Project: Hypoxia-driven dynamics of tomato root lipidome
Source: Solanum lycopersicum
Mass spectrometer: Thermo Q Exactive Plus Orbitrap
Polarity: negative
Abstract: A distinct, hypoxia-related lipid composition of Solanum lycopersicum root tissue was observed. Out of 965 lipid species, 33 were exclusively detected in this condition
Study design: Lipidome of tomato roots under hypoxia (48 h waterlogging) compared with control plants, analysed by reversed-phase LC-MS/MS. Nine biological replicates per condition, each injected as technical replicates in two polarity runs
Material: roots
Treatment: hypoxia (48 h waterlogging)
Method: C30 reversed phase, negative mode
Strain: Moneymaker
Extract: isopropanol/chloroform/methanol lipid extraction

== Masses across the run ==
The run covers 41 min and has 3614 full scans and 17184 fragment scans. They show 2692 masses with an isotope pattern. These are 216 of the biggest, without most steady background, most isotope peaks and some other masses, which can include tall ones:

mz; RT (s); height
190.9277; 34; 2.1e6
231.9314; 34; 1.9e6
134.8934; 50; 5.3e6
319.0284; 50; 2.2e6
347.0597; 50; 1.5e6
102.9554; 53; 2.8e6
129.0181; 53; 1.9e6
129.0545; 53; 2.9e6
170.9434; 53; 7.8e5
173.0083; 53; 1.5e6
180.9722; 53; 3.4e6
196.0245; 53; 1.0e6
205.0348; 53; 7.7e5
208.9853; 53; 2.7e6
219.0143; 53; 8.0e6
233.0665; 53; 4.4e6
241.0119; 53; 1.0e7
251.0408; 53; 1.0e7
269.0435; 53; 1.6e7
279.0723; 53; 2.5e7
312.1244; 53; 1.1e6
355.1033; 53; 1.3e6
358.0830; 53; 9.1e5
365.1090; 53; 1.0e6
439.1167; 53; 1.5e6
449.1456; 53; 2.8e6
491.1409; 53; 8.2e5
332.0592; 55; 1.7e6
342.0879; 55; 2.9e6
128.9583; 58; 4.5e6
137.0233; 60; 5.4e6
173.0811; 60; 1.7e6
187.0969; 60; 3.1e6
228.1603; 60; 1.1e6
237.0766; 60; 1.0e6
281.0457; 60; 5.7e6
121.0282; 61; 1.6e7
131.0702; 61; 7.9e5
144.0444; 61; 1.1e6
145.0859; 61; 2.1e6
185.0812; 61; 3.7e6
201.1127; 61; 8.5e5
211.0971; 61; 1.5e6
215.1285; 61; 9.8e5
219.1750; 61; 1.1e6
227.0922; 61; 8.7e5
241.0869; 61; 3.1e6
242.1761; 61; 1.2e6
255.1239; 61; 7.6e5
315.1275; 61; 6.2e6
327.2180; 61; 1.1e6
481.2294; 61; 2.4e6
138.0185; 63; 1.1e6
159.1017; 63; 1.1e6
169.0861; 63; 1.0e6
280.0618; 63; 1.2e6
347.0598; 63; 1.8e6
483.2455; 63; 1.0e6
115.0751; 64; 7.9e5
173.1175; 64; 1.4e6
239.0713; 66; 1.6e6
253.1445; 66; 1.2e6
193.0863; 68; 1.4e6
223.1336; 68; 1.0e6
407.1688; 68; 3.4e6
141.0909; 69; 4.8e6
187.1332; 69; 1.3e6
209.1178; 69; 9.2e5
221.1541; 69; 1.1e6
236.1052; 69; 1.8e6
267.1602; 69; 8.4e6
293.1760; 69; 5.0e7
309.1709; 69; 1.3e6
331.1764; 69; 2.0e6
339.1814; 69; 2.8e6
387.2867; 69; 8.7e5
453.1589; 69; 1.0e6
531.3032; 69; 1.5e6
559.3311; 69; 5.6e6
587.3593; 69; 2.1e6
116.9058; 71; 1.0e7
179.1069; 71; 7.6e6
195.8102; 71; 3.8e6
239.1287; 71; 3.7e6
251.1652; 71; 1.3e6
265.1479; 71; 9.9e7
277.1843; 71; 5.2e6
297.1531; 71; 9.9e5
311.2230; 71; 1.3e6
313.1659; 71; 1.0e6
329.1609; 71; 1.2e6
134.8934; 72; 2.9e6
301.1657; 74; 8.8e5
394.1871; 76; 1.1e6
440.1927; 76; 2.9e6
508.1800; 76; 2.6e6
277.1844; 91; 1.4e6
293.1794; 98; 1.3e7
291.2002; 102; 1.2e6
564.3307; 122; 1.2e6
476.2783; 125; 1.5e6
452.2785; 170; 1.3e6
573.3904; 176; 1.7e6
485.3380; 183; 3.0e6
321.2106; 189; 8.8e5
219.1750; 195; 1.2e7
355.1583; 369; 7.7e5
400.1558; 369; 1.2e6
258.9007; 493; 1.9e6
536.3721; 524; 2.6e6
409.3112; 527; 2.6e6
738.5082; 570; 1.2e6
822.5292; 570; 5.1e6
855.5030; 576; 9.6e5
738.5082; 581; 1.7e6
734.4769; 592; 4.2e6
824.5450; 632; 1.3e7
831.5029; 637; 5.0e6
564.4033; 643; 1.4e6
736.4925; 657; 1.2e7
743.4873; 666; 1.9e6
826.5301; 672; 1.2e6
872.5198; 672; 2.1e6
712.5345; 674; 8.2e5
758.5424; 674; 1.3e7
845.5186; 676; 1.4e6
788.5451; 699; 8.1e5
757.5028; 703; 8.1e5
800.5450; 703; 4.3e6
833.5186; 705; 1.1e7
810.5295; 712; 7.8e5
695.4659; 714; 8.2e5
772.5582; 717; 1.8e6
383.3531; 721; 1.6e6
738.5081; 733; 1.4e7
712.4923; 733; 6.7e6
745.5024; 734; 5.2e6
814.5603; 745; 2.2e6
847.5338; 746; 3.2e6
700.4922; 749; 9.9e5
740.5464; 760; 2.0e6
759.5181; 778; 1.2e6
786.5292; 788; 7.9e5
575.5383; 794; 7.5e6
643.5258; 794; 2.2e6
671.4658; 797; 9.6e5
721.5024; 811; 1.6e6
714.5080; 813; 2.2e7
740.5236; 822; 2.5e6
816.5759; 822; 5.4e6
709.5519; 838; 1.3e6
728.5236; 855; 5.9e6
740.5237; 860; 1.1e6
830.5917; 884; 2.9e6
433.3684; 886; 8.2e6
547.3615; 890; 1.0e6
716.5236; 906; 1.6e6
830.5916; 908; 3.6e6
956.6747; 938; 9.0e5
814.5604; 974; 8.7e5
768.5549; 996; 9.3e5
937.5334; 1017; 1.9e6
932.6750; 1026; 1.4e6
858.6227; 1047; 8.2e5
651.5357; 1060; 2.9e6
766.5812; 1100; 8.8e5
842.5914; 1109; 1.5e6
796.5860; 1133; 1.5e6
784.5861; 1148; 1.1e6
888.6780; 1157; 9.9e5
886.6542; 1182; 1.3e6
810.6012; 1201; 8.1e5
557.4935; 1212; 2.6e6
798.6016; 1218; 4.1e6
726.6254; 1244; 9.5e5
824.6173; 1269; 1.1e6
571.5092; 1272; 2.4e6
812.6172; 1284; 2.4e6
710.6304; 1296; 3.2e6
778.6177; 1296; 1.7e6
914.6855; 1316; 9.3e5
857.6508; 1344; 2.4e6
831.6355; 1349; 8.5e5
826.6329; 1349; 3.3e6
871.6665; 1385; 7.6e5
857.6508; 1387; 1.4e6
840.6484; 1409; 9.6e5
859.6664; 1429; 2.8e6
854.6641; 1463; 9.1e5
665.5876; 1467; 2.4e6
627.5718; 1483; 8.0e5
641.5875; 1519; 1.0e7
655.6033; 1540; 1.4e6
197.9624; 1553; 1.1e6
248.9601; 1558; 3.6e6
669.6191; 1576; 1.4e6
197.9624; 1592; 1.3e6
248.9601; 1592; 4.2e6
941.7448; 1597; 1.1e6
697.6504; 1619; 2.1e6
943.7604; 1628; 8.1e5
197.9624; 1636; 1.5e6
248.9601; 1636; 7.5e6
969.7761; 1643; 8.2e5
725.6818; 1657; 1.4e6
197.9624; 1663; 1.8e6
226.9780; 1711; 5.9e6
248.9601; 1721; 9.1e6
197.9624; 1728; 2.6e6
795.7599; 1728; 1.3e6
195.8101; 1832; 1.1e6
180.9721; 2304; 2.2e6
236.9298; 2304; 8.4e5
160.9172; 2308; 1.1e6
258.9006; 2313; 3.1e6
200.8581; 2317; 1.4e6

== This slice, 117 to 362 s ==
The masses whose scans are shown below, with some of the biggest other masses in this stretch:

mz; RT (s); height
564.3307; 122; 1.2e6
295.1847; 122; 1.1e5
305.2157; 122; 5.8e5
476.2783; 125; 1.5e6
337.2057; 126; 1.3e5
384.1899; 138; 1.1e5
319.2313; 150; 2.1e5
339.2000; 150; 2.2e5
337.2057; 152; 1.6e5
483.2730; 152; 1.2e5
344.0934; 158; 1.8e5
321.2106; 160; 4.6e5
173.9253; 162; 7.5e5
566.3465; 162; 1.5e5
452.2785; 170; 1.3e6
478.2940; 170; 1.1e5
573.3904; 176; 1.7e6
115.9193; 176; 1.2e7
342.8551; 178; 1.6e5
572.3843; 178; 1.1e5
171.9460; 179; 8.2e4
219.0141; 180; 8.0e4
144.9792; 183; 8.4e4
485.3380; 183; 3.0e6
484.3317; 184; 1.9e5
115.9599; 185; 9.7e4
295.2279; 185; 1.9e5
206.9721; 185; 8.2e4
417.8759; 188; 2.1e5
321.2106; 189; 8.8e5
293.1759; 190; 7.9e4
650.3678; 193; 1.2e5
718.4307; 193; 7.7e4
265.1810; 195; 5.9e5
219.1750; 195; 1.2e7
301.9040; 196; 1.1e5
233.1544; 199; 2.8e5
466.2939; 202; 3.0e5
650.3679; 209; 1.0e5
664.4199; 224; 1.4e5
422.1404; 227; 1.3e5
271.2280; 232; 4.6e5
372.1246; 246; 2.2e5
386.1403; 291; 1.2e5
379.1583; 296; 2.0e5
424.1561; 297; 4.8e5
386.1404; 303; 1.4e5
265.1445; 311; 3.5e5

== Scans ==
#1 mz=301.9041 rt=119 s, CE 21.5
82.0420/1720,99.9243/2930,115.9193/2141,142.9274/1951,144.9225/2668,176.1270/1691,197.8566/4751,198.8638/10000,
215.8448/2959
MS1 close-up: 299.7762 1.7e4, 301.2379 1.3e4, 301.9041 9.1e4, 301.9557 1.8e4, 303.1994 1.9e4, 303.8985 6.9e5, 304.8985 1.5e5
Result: Likely inorganic or metal-containing ion. Estimated probability 0.80.

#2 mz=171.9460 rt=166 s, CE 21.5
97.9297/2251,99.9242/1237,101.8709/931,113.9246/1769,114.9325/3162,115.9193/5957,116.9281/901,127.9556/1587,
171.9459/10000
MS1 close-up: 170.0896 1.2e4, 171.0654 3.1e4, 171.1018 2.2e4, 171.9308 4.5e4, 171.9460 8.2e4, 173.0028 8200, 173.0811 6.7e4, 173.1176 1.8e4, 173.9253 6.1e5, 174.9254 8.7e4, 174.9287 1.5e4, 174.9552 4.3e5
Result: Likely inorganic or metal-containing ion. Estimated probability 0.80.

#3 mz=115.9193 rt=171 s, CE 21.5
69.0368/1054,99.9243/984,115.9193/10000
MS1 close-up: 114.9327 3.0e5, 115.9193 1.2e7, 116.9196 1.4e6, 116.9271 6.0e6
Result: Likely inorganic or metal-containing ion. This scan alone may not settle the call. Estimated probability 0.78.

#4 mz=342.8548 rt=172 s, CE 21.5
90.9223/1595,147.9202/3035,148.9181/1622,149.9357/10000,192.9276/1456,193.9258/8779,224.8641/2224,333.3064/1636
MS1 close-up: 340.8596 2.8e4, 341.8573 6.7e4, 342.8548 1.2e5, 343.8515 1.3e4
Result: Likely inorganic or metal-containing ion. Estimated probability 0.80.

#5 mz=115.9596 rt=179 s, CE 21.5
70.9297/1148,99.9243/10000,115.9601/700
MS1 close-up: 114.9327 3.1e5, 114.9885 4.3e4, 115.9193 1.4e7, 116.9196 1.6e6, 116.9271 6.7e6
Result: Likely inorganic or metal-containing ion. This scan alone may not settle the call. Estimated probability 0.78. The spectrum may be mixed.

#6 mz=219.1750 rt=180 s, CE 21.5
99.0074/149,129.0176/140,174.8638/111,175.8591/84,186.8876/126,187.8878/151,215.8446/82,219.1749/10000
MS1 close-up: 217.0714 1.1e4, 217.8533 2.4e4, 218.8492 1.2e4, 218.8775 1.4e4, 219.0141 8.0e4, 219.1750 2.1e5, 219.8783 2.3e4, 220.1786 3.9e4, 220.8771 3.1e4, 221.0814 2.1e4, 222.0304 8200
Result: Likely inorganic or metal-containing ion. This scan alone may not settle the call. Estimated probability 0.78.

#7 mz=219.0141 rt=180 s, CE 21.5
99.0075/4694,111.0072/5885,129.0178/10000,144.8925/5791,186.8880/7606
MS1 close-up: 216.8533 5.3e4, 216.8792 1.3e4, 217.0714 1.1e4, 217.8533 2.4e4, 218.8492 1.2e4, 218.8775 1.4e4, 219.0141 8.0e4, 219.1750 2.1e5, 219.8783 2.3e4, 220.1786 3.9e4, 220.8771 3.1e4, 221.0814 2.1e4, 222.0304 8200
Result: Likely inorganic or metal-containing ion. This scan alone may not settle the call. Estimated probability 0.78. The spectrum may be mixed.

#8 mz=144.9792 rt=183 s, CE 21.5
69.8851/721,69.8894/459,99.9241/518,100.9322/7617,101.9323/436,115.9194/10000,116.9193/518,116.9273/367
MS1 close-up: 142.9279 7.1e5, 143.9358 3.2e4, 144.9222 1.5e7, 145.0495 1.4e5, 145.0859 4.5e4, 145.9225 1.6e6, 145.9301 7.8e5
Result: Likely inorganic or metal-containing ion. Estimated probability 0.80. The spectrum may be mixed.

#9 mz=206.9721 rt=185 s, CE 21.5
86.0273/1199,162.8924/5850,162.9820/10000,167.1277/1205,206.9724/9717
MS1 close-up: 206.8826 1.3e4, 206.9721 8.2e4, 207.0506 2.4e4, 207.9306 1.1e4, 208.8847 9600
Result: Likely inorganic or metal-containing ion. Estimated probability 0.65.

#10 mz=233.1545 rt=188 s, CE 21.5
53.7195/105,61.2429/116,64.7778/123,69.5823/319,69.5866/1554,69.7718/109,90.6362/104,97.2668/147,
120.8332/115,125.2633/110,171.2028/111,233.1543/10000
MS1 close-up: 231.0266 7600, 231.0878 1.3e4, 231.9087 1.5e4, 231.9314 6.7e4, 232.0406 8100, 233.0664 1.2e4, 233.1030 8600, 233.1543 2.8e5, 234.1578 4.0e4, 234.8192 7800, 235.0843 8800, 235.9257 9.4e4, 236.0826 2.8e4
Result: Ion formula probably C15H21O2-. This ion alone may not settle the call.

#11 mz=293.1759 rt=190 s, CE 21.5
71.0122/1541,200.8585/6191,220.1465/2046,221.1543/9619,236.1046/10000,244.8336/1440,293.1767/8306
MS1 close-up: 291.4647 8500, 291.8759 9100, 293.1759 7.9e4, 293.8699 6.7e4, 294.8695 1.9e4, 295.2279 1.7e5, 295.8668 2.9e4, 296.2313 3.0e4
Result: Likely formula C17H26O4 ([M-H]-, ion C17H25O4-). Estimated probability 0.96.
Chance of each structure for C17H26O4 [M-H]-:
- CC(C)(C)C1=CC(O)(CCC(=O)O)C=C(C(C)(C)C)C1=O, p=36%
- CCOC(=O)C1=CC(O)(C(C)(C)C)C(=O)C(C(C)(C)C)=C1, p=4%
- (3,5-ditert-butyl-4-hydroxyphenyl) 3-hydroxypropanoate, CC(C)(C)c1cc(OC(=O)CCO)cc(C(C)(C)C)c1O, p=4%
- something else, p=56%
Peak formulas, by exact mass:
- 220.1465 = C14H20O2-•
- 221.1543 = C14H21O2- loss of C3H4O2
- 236.1046 = C13H16O4-•
- 293.1767 = C17H25O4- (precursor)

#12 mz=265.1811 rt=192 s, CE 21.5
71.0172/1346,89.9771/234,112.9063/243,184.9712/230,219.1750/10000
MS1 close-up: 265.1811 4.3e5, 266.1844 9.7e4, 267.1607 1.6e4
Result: The ion is C16H25O3-. Estimated probability 0.96.
Peak formulas, by exact mass:
- 219.1750 = C15H23O- loss of CH2O2

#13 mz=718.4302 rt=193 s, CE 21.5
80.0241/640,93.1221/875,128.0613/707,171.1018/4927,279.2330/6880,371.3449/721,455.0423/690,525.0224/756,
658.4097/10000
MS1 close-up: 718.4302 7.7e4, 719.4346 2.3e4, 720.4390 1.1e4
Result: Ion formula probably C36H65NO11P-.
Peak formulas, by exact mass:
- 171.1018 = C9H15O3-
- 279.2330 = C18H31O2-
- 658.4097 = C34H61NO9P- loss of C2H4O2

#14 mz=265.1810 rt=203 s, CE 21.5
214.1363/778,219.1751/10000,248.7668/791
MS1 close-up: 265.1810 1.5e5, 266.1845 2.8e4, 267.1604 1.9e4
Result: The ion is C16H25O3-. Estimated probability 0.99.
Peak formulas, by exact mass:
- 219.1751 = C15H23O- loss of CH2O2

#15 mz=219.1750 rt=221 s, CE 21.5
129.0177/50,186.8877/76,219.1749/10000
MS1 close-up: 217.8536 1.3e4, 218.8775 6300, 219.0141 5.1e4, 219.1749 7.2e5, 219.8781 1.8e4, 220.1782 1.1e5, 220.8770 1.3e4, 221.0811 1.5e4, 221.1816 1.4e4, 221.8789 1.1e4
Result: Ion formula probably C15H23O-. This scan alone may not settle the call.

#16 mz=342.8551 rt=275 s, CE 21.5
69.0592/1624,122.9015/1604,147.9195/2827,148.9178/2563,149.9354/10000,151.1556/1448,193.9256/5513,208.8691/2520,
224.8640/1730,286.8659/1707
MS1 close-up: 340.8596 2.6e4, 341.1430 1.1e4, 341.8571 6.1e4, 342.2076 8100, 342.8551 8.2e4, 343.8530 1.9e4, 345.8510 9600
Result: Likely inorganic or metal-containing ion. Estimated probability 0.80.

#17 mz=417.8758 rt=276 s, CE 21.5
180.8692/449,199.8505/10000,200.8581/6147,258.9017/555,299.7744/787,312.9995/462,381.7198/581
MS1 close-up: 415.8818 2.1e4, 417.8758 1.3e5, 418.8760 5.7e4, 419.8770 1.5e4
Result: Likely inorganic or metal-containing ion. Estimated probability 0.80.

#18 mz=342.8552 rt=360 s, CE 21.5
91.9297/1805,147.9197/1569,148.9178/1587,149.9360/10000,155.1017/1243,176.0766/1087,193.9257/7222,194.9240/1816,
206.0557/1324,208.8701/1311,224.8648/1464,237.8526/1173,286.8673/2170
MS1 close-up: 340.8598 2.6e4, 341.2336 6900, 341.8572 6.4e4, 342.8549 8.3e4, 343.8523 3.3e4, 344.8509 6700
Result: Likely inorganic or metal-containing ion. Estimated probability 0.80.

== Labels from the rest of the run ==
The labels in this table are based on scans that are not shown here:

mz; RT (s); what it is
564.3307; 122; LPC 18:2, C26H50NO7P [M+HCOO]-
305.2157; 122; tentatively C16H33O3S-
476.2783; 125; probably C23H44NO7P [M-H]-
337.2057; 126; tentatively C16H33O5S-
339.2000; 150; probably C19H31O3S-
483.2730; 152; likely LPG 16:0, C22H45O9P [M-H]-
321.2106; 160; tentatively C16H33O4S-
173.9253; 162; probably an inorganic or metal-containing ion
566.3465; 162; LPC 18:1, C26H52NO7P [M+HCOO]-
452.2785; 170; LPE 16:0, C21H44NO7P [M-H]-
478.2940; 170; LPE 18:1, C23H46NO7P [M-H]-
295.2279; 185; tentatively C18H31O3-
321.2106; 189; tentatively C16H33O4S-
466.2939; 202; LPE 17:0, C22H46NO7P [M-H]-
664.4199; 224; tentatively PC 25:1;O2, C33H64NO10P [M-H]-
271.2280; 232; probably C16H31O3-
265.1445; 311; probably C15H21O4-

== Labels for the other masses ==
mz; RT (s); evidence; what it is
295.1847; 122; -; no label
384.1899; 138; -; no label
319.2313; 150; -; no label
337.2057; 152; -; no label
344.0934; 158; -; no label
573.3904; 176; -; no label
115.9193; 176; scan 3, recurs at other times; probably an inorganic or metal-containing ion (perhaps background, or a peak's tail)
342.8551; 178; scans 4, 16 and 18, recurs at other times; probably an inorganic or metal-containing ion (perhaps background, or a peak's tail)
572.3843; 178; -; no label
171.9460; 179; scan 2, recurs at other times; probably an inorganic or metal-containing ion (perhaps background, or a peak's tail)
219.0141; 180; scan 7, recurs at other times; probably an inorganic or metal-containing ion (perhaps background, or a peak's tail)
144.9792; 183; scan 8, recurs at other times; probably an inorganic or metal-containing ion (perhaps background, or a peak's tail)
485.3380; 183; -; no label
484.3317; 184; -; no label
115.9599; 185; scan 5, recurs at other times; probably an inorganic or metal-containing ion (perhaps background, or a peak's tail)
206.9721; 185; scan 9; probably an inorganic or metal-containing ion
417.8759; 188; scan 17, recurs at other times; probably an inorganic or metal-containing ion (perhaps background, or a peak's tail)
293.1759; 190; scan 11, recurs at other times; probably C17H26O4 [M-H]- (perhaps background, or a peak's tail)
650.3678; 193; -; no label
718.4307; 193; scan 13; tentatively C36H65NO11P-
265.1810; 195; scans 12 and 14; C16H25O3-
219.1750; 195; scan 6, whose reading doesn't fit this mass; no label
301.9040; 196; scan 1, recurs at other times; probably an inorganic or metal-containing ion (perhaps background, or a peak's tail)
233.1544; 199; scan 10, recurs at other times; tentatively C15H21O2- (perhaps background, or a peak's tail)
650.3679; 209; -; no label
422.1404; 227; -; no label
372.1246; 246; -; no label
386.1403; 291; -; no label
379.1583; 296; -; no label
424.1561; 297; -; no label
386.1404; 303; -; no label